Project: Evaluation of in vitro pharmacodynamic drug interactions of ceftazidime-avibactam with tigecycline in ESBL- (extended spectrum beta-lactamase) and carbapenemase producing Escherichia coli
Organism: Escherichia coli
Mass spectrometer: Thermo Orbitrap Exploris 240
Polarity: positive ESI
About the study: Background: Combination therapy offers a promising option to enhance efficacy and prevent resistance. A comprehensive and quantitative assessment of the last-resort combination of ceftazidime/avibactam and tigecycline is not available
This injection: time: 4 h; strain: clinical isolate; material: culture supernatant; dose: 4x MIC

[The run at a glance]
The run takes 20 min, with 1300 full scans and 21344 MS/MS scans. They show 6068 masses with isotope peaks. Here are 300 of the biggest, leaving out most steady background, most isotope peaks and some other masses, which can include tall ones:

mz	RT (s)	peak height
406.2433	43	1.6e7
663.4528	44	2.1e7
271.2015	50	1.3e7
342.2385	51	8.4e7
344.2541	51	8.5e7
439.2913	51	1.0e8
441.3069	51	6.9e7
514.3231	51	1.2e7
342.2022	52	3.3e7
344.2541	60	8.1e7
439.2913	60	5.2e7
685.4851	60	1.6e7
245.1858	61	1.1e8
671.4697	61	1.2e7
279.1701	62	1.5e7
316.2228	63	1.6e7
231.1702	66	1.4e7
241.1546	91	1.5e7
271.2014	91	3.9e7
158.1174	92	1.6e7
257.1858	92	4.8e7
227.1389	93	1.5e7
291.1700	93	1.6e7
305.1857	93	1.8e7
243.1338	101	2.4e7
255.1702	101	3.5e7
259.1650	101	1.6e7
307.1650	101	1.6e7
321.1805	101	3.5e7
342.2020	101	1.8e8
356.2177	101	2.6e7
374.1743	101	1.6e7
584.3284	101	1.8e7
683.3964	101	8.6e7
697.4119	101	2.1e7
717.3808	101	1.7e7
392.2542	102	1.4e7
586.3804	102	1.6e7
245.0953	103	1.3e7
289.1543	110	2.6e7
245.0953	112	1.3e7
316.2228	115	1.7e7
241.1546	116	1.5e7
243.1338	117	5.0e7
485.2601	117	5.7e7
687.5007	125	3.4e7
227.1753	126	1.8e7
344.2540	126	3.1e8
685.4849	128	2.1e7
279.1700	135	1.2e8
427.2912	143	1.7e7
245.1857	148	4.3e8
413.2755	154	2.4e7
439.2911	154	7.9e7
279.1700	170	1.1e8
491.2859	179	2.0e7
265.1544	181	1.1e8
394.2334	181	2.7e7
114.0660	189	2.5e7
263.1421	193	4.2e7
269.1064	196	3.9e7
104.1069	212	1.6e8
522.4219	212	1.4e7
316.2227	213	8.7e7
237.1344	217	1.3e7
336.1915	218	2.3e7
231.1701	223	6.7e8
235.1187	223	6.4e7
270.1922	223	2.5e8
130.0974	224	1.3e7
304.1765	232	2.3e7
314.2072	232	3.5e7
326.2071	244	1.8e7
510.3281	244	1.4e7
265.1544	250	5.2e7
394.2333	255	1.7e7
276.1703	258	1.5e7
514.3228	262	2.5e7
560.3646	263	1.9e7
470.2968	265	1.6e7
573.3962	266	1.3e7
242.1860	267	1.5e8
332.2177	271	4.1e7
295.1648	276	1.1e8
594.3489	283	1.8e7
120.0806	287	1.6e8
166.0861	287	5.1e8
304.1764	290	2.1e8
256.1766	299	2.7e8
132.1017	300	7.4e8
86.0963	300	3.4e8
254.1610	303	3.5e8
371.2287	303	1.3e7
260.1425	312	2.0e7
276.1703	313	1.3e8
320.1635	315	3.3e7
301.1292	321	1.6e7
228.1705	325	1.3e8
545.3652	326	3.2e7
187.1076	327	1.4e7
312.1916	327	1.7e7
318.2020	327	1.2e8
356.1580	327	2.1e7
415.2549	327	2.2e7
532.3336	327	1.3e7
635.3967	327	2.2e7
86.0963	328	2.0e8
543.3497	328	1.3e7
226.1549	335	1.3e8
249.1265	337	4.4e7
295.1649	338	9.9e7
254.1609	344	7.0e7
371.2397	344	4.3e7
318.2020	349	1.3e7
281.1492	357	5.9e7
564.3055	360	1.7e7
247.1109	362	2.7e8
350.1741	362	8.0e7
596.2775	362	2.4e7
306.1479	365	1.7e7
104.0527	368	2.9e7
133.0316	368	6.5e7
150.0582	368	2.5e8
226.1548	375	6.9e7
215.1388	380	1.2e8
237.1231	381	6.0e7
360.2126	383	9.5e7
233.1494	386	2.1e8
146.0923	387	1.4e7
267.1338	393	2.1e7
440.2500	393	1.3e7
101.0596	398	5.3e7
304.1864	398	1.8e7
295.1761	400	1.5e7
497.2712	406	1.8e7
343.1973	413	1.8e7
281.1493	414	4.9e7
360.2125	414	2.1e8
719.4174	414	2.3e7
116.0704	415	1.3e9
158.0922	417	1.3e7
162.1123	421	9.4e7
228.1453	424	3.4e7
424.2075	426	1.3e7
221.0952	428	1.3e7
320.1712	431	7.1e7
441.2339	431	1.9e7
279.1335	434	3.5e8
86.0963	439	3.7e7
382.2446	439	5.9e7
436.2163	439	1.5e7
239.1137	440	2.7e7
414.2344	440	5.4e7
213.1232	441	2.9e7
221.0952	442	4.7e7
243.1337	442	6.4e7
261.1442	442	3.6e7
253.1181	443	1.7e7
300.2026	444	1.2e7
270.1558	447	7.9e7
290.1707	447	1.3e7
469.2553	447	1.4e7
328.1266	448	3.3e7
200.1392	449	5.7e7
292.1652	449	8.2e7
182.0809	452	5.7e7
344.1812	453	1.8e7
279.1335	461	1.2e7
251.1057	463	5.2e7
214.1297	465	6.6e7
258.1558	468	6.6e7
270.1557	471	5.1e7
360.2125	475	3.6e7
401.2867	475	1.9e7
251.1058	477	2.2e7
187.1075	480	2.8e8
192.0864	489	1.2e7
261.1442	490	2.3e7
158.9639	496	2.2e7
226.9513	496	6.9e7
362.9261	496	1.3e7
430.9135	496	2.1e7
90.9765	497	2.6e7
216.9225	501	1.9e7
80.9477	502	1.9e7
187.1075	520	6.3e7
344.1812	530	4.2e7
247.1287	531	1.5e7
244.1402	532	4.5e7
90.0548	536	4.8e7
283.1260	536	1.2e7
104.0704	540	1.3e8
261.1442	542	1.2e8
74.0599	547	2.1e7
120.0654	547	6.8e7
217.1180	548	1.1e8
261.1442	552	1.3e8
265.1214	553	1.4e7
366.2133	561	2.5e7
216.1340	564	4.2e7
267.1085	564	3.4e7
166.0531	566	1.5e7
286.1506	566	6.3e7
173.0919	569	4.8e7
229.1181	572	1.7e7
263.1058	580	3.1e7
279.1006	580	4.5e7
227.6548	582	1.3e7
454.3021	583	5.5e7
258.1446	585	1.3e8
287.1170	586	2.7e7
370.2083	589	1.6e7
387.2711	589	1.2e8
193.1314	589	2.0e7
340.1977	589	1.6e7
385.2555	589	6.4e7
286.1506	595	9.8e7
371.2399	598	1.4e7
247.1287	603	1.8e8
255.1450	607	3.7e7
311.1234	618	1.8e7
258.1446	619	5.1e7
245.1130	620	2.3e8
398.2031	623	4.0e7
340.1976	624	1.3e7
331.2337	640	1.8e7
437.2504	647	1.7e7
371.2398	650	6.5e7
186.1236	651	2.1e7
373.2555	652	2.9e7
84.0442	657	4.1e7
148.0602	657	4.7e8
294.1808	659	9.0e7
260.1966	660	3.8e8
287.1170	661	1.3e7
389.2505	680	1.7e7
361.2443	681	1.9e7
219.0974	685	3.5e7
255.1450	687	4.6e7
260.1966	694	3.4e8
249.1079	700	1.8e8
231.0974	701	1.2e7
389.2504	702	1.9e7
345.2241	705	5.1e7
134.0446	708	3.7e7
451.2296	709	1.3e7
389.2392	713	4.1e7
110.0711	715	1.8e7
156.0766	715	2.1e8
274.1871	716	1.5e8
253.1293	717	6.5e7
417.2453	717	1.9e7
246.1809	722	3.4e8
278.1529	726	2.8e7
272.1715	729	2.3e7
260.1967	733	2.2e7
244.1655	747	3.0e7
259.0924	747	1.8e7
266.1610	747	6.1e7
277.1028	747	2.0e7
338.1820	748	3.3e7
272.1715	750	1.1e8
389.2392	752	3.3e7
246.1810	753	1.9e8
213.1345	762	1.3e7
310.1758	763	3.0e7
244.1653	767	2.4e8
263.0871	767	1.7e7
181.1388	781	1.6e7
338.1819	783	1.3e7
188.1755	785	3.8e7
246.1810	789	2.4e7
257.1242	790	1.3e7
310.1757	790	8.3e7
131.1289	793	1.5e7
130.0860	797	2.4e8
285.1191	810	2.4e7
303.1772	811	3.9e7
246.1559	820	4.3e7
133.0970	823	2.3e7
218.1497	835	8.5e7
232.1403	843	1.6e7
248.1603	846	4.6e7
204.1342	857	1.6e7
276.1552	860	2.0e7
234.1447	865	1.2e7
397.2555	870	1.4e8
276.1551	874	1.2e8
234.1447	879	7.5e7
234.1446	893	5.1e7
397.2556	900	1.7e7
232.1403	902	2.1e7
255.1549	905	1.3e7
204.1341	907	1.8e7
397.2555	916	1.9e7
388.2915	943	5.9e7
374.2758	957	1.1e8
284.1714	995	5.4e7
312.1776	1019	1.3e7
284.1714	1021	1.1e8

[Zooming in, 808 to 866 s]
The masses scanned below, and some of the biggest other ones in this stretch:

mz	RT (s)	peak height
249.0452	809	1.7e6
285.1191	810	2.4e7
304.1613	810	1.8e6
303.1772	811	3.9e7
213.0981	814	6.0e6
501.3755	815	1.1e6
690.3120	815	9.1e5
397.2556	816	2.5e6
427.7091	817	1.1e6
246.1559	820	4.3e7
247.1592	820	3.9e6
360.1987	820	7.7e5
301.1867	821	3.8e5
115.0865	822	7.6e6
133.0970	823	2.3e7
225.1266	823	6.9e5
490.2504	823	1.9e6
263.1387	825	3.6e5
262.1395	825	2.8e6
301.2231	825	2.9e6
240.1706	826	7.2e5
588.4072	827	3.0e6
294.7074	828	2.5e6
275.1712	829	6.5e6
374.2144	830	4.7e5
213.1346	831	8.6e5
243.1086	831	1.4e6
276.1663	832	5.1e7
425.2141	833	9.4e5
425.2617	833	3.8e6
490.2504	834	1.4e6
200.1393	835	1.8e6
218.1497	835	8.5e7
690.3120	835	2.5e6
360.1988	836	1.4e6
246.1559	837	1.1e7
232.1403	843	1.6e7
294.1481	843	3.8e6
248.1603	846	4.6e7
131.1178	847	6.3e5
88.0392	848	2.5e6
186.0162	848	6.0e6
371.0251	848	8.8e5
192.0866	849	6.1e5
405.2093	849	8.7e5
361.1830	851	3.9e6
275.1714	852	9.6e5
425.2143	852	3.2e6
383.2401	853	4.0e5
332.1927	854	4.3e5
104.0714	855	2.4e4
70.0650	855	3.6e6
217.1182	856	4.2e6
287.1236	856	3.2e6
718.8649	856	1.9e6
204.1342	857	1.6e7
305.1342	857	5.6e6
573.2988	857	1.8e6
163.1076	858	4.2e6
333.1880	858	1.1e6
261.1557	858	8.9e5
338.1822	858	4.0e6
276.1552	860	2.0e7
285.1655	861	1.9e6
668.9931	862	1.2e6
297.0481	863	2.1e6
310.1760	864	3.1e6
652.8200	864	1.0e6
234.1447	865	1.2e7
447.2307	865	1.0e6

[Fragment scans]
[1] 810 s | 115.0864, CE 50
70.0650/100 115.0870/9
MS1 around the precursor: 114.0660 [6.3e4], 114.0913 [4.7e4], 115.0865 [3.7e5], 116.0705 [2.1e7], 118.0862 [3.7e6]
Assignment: Losses from the precursor: CH3NO to 70.0650. Composition C5H11N2O+; not identified further. Confidence 1.00. Class: Carboxylic acids and derivatives.
Possible structures (probability): 0.27 3-aminopiperidin-2-one, NC1CCCNC1=O as [M+H]+ | 0.27 Ornithine, NCCCC(N)C(=O)O as [M+H-H2O]+ | 0.07 prolinamide, NC(=O)C1CCCN1 as [M+H]+ | 0.39 none of these

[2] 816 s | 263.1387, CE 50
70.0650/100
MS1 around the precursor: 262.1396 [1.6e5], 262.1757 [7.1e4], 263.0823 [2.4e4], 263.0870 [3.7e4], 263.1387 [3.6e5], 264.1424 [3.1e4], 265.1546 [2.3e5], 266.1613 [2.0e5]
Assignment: Best ion formula, uncertain: C14H19N2O3+. Confidence 0.80.

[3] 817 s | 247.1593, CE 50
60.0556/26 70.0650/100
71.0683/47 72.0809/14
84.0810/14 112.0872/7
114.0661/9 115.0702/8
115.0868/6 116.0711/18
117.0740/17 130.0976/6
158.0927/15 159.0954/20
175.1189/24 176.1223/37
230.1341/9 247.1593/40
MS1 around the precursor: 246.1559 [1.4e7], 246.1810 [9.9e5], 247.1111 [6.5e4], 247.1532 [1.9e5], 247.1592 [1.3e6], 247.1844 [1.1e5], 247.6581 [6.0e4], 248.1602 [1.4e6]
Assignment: Likely formula C9H19N5O3 ([M+H]+, ion C9H20N5O3+). What was isolated is the M+1 isotope of that ion. Confidence 0.82.

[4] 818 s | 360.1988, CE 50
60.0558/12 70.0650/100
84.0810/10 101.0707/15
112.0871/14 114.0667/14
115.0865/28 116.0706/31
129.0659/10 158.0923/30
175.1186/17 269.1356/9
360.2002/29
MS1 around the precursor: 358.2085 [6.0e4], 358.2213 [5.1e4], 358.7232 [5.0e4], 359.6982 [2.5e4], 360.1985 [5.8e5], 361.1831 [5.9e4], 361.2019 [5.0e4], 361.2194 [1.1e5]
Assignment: Likely formula C13H25N7O5 ([M+H]+, ion C13H26N7O5+). Confidence 0.96. Class: Polypeptides.

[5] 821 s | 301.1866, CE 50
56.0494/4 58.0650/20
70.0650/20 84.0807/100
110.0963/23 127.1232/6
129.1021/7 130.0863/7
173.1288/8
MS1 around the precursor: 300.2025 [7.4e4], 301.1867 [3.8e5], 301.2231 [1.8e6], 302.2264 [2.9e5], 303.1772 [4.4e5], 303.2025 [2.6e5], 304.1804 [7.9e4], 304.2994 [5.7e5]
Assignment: Likely formula C13H24N4O4 ([M+H]+, ion C13H25N4O4+). Confidence 0.98.

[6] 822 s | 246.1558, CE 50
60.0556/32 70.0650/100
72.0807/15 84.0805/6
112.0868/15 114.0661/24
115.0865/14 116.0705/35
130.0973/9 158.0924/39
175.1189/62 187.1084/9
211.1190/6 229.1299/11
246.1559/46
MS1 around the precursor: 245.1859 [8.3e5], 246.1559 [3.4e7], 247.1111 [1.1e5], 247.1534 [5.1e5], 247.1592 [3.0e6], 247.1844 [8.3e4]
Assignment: Assigned product ions: 175.1189 C6H15N4O2+, 158.0924 C6H12N3O2+, 116.0705 C5H10NO2+, 114.0661 C4H8N3O+, 112.0868 C5H10N3+, 70.0650 C4H8N+. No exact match. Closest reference: Valylarginine, CC(C)C(N)C(=O)NC(CCCN=C(N)N)C(=O)O ([M+H]+ 274.1874), shifted by -28.0313 (-C2H4). So [M+H]+ of C9H19N5O3. The formula is firmer than the structure.

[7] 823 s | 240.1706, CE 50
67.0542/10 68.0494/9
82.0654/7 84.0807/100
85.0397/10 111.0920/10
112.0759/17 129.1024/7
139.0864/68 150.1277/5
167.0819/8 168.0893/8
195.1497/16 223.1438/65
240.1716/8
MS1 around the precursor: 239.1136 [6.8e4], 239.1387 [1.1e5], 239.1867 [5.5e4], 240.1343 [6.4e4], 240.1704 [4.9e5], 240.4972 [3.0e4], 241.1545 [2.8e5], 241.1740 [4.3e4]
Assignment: Fragments: 139.0864 C7H11N2O+, 84.0807 C5H10N+. Composition C12H22N3O2+; not identified further. Confidence 0.94.

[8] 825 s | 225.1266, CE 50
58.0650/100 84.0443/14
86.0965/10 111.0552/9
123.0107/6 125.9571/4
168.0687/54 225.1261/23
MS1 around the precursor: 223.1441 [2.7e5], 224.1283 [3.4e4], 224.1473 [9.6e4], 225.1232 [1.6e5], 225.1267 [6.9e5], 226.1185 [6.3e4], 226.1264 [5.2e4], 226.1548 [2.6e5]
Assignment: Assigned product ions: 168.0687 C5H14NO3S+, 58.0650 C3H8N+. Composition C8H21N2O3S+; not identified further. Confidence 1.00. Class: Organic sulfonic acids and derivatives.

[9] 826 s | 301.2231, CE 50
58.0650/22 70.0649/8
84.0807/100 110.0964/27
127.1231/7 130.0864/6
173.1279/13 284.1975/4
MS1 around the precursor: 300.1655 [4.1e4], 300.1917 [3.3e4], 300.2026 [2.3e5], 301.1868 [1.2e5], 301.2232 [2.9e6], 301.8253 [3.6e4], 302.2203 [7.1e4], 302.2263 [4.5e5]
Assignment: Likely formula C14H28N4O3 ([M+H]+, ion C14H29N4O3+). Confidence 0.85. Class: Carboxylic acids and derivatives.

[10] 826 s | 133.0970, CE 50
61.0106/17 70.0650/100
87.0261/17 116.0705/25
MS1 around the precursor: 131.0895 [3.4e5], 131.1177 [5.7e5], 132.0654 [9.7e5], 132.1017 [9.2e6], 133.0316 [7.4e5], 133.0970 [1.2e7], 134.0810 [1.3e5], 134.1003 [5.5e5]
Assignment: Composition C5H13N2O2+; not identified further. Another ion of the same compound would help confirm this. Confidence 0.98.

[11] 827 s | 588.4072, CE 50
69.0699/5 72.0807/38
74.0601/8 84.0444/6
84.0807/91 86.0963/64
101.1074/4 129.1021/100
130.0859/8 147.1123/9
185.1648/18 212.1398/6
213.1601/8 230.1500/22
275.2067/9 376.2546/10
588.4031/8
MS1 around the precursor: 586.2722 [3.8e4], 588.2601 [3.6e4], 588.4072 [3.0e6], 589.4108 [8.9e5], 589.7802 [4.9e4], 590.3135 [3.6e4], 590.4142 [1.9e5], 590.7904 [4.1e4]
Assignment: Assigned product ions: 230.1500 C10H20N3O3+, 185.1648 C10H21N2O+, 129.1021 C6H13N2O+, 86.0963 C5H12N+, 84.0807 C5H10N+, 72.0807 C4H10N+. Likely formula C27H53N7O7 ([M+H]+, ion C27H54N7O7+). Confidence 1.00. Class: Polypeptides.
Possible structures for C27H53N7O7 [M+H]+ (probability): 0.15 CCC(C)C(NC(=O)C(N)C(C)C)C(=O)NC(C(=O)NC(CCCCN)C(=O)NC(CCCCN)C(=O)O)C(C)O (in silico) | 0.85 none of these

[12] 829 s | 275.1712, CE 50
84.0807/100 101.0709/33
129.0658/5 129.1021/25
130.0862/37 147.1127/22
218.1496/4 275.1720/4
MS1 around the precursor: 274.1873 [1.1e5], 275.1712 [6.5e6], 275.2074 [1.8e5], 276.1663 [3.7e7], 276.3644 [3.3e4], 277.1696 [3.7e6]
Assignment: Level 3: related to the [M+H]+ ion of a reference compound, NC(CCCCNC(=O)CCC(N)C(=O)O)C(=O)O, with +HN -O (-0.9840 Da). Formula C11H22N4O4, [M+H]+. The formula is firmer than the structure.

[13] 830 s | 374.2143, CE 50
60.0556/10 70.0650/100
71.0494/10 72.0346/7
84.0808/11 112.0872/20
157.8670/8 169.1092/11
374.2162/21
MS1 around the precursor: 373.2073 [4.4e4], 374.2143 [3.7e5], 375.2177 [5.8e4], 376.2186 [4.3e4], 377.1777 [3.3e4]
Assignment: Composition C14H28N7O5+; not identified further. Another ion of the same compound would help confirm this. Confidence 0.91.

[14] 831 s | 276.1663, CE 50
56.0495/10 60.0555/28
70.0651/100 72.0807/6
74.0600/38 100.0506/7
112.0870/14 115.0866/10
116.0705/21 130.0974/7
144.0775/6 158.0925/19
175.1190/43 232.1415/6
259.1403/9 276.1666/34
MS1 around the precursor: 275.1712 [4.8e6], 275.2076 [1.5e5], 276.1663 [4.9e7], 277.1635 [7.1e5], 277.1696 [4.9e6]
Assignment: Assigned product ions: 175.1190 C6H15N4O2+, 158.0925 C6H12N3O2+, 116.0705 C5H10NO2+, 112.0870 C5H10N3+, 74.0600 C3H8NO+, 70.0651 C4H8N+. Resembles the [M+H]+ spectrum of Valylarginine (CC(C)C(N)C(=O)NC(CCCN=C(N)N)C(=O)O, m/z 274.1874); the precursor differs by +O -CH2. So [M+H]+ of C10H21N5O4. Treat the relationship as a lead only.

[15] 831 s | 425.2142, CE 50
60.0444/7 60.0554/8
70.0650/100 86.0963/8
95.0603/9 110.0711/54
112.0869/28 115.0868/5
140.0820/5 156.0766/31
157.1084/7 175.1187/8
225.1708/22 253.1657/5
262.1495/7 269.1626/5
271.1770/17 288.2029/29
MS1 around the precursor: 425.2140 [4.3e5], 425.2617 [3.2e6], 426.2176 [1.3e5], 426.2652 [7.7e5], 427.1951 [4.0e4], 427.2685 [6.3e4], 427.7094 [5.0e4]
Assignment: Assigned ions: 110.0711 C5H8N3+, 70.0650 C4H8N+. Likely formula C18H28N6O6 ([M+H]+, ion C18H29N6O6+). Confidence 0.93.

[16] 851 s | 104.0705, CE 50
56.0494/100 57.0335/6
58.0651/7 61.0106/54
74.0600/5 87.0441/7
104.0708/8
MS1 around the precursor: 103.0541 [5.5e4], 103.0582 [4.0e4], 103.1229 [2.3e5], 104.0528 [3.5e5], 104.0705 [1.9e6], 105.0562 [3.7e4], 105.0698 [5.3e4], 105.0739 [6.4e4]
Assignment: Assigned ions: 58.0651 C3H8N+, 56.0494 C3H6N+. Likely formula C4H9NO2 ([M+H]+, ion C4H10NO2+). Confidence 0.86.
Possible structures for C4H9NO2 [M+H]+ (probability): 0.11 (3-aminooxetan-3-yl)methanol, NC1(CO)COC1 | 0.89 none of these

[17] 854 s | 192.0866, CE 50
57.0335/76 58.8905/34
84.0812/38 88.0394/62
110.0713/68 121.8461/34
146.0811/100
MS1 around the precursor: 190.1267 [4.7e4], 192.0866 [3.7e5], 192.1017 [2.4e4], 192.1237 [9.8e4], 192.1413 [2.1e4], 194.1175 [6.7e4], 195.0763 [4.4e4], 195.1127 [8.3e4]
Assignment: Losses from the precursor: CH2O2 to 146.0811. Likely formula C7H13NO5 ([M+H]+, ion C7H14NO5+). Confidence 0.84. Class: Carboxylic acids and derivatives.
Possible structures for C7H13NO5 [M+H]+ (probability): 0.13 CC(CO)NC(CC(=O)O)C(=O)O | 0.11 CC(NC(C(=O)O)C(C)O)C(=O)O | 0.76 none of these

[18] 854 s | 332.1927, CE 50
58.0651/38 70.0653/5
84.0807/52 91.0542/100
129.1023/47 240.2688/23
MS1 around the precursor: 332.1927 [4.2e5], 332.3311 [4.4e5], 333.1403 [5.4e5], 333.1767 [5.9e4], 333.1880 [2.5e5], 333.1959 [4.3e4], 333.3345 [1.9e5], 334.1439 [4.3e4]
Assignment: Candidate ion formulas, none certain: C13H26N5O5+ 0.87. The first would be C13H25N5O5 as [M+H]+. Under C13H26N5O5+: peaks explained: 129.1023 C6H13N2O+, 91.0542 C7H7+, 84.0807 C5H10N+, 70.0653 C4H8N+, 58.0651 C3H8N+. The spectrum may be mixed.

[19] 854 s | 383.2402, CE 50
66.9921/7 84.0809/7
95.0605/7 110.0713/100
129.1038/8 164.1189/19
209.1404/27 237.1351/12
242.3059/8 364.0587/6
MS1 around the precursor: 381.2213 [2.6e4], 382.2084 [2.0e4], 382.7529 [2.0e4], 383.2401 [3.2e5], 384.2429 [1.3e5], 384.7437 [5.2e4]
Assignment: Tentatively CC(C)C(NC(=O)C(N)Cc1cnc[nH]1)C(=O)NC(CCCCN)C(=O)O or a related isomer (C17H30N6O4, [M+H]+). Confidence 0.65. Class: Polypeptides.

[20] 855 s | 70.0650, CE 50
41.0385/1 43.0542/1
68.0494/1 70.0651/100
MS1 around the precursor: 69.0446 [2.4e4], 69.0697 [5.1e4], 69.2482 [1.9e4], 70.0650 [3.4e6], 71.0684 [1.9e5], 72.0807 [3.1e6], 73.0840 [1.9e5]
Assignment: Losses from the precursor: HCN to 43.0542. Composition C4H8N+; not identified further. Confidence 0.99.

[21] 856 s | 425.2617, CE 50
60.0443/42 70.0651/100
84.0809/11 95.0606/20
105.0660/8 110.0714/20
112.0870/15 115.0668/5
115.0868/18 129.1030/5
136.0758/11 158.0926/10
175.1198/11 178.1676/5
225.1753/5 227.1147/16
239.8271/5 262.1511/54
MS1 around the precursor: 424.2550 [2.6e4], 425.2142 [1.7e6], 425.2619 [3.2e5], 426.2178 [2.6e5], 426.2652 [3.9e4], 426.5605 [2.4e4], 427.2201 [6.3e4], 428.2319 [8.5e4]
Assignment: Fragments with one fitting formula: 115.0868 C5H11N2O+, 110.0714 C5H8N3+, 95.0606 C5H7N2+, 70.0651 C4H8N+, 60.0443 C2H6NO+. Possible markers: 110.0714 (histidine immonium), 70.0651 (proline immonium). Candidate ion formulas, none certain: C18H33N8O4+ 0.12. The spectrum may be mixed.

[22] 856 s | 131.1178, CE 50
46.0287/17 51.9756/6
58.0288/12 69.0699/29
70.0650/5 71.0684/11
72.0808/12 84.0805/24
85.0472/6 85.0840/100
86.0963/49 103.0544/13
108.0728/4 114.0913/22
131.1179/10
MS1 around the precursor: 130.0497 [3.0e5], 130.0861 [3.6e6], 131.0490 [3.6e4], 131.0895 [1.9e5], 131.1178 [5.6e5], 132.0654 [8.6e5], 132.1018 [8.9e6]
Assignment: Losses from the precursor: NH3 to 114.0913, CH3NO to 86.0963. Peaks explained: 114.0913 C6H12NO+, 86.0963 C5H12N+, 84.0805 C5H10N+, 72.0808 C4H10N+, 69.0699 C5H9+, 46.0287 CH4NO+. Composition C6H15N2O+; not identified further. Confidence 1.00. Class: Carboxylic acids and derivatives.

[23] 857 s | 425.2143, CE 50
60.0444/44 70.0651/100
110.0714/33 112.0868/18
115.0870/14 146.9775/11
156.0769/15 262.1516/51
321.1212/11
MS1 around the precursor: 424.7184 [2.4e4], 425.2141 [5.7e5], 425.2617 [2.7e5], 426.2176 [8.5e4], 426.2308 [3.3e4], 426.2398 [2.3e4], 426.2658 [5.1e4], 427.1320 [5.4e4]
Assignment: Fragments: 262.1516 C9H20N5O4+, 156.0769 C6H10N3O2+, 112.0868 C5H10N3+, 110.0714 C5H8N3+, 70.0651 C4H8N+, 60.0444 C2H6NO+. Likely formula C18H28N6O6 ([M+H]+, ion C18H29N6O6+). Confidence 0.98. Class: Polypeptides.
Possible structures for C18H28N6O6 [M+H]+ (probability): 0.27 Ser-Arg-Tyr, NC(N)=NCCCC(NC(=O)C(N)CO)C(=O)NC(Cc1ccc(O)cc1)C(=O)O | 0.73 none of these

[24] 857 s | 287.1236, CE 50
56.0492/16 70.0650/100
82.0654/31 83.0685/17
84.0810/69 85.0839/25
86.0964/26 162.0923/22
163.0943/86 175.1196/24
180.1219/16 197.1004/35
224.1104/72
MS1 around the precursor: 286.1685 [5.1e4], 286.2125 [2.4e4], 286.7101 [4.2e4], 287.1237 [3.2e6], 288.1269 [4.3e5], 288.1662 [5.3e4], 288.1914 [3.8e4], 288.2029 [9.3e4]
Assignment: Composition C12H19N2O6+; not identified further. A better scan would help confirm this.

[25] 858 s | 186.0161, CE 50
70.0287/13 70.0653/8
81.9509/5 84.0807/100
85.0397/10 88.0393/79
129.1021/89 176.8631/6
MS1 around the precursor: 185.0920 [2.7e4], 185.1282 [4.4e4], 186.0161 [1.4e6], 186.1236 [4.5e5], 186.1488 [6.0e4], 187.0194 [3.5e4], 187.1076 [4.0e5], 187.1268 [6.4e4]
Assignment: Losses from the precursor: H3PO4 to 88.0393. Composition C3H9NO6P+; not identified further. A better scan would help confirm this. Some main peaks are unassigned, so the spectrum may be mixed.

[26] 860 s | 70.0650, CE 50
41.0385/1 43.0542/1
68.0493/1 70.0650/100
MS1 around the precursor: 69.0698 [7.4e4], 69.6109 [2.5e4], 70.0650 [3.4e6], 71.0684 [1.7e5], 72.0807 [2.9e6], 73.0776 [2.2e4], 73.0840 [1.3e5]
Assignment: Losses from the precursor: HCN to 43.0542. Composition C4H8N+; not identified further. Confidence 0.99.

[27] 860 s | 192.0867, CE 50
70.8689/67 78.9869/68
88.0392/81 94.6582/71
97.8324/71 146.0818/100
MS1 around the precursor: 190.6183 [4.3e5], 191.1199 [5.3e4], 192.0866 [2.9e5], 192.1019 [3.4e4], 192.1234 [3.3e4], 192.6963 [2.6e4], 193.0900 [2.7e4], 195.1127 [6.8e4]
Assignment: Losses from the precursor: CH2O2 to 146.0818. Fragment formulas: 146.0818 C6H12NO3+, 88.0392 C3H6NO2+. Composition C7H14NO5+; not identified further. Some main peaks are unassigned, so the spectrum may be mixed.

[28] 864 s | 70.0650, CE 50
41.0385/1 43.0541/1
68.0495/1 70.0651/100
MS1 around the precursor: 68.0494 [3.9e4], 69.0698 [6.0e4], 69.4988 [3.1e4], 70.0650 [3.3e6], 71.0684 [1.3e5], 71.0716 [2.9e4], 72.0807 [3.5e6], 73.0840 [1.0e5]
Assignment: Losses from the precursor: HCN to 43.0541. Composition C4H8N+; not identified further. Confidence 0.99.

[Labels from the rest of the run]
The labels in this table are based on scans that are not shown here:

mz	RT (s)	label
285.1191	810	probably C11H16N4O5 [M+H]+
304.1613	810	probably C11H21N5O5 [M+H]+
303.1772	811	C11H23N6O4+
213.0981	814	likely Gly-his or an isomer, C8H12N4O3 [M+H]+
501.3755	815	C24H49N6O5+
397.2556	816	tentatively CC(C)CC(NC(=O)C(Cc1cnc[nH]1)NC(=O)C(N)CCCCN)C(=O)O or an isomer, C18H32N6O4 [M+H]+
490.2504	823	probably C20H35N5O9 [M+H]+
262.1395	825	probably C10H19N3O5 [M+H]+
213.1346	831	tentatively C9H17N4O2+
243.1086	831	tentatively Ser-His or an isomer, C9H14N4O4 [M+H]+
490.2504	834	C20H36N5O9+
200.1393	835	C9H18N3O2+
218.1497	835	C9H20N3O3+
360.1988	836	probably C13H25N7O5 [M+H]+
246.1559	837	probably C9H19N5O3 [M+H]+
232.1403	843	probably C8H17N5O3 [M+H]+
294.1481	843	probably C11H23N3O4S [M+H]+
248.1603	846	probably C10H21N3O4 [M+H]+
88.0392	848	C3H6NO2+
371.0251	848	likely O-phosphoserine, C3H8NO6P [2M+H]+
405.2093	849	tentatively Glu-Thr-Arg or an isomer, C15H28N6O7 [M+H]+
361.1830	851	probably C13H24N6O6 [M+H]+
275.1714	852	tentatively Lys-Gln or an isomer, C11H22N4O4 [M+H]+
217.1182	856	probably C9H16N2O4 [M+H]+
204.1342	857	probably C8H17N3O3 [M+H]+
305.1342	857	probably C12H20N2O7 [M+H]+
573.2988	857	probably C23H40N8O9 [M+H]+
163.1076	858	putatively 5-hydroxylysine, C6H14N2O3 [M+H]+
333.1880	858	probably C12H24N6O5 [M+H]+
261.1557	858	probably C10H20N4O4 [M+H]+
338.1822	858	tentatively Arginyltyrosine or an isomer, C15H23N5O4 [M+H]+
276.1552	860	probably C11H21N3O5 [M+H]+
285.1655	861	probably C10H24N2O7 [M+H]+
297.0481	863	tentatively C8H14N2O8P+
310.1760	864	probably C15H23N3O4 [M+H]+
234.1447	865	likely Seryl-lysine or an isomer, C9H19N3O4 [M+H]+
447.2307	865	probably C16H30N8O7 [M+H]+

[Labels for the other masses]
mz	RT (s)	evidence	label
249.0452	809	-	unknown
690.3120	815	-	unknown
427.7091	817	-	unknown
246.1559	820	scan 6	probably C9H19N5O3 [M+H]+
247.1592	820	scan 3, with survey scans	probably an isotope peak of 246.1559
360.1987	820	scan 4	probably C13H25N7O5 [M+H]+
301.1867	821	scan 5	probably C13H24N4O4 [M+H]+
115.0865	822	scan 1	C5H11N2O+
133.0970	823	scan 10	probably C5H13N2O2+
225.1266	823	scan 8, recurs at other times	C8H21N2O3S+ (perhaps background, or a peak's tail)
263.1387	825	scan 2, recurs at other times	tentatively C14H19N2O3+ (perhaps background, or a peak's tail)
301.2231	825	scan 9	probably C14H28N4O3 [M+H]+
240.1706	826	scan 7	C12H22N3O2+
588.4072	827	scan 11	probably C27H53N7O7 [M+H]+
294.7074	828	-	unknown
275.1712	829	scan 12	probably C11H22N4O4 [M+H]+
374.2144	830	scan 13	probably C14H28N7O5+
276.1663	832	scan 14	probably C10H21N5O4 [M+H]+
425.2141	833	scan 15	probably C18H28N6O6 [M+H]+
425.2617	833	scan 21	unknown
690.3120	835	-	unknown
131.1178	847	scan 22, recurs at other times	C6H15N2O+ (perhaps background, or a peak's tail)
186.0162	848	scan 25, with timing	probably [M+H]+ of the molecule that gives 371.0251 (likely O-phosphoserine)
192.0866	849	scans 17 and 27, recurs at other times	probably C7H13NO5 [M+H]+ (perhaps background, or a peak's tail)
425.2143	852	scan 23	probably C18H28N6O6 [M+H]+
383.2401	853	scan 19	tentatively CC(C)C(NC(=O)C(N)Cc1cnc[nH]1)C(=O)NC(CCCCN)C(=O)O or an isomer, C17H30N6O4 [M+H]+
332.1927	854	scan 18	unknown
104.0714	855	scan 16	probably C4H9NO2 [M+H]+
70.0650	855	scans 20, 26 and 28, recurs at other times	C4H8N+ (perhaps background, or a peak's tail)
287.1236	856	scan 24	probably C12H19N2O6+
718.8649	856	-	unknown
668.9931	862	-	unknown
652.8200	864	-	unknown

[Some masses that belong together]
- At 848 s, 2 masses probably come from one molecule, likely O-phosphoserine (C3H8NO6P): 371.0251 [2M+H]+ and 186.0162 [M+H]+.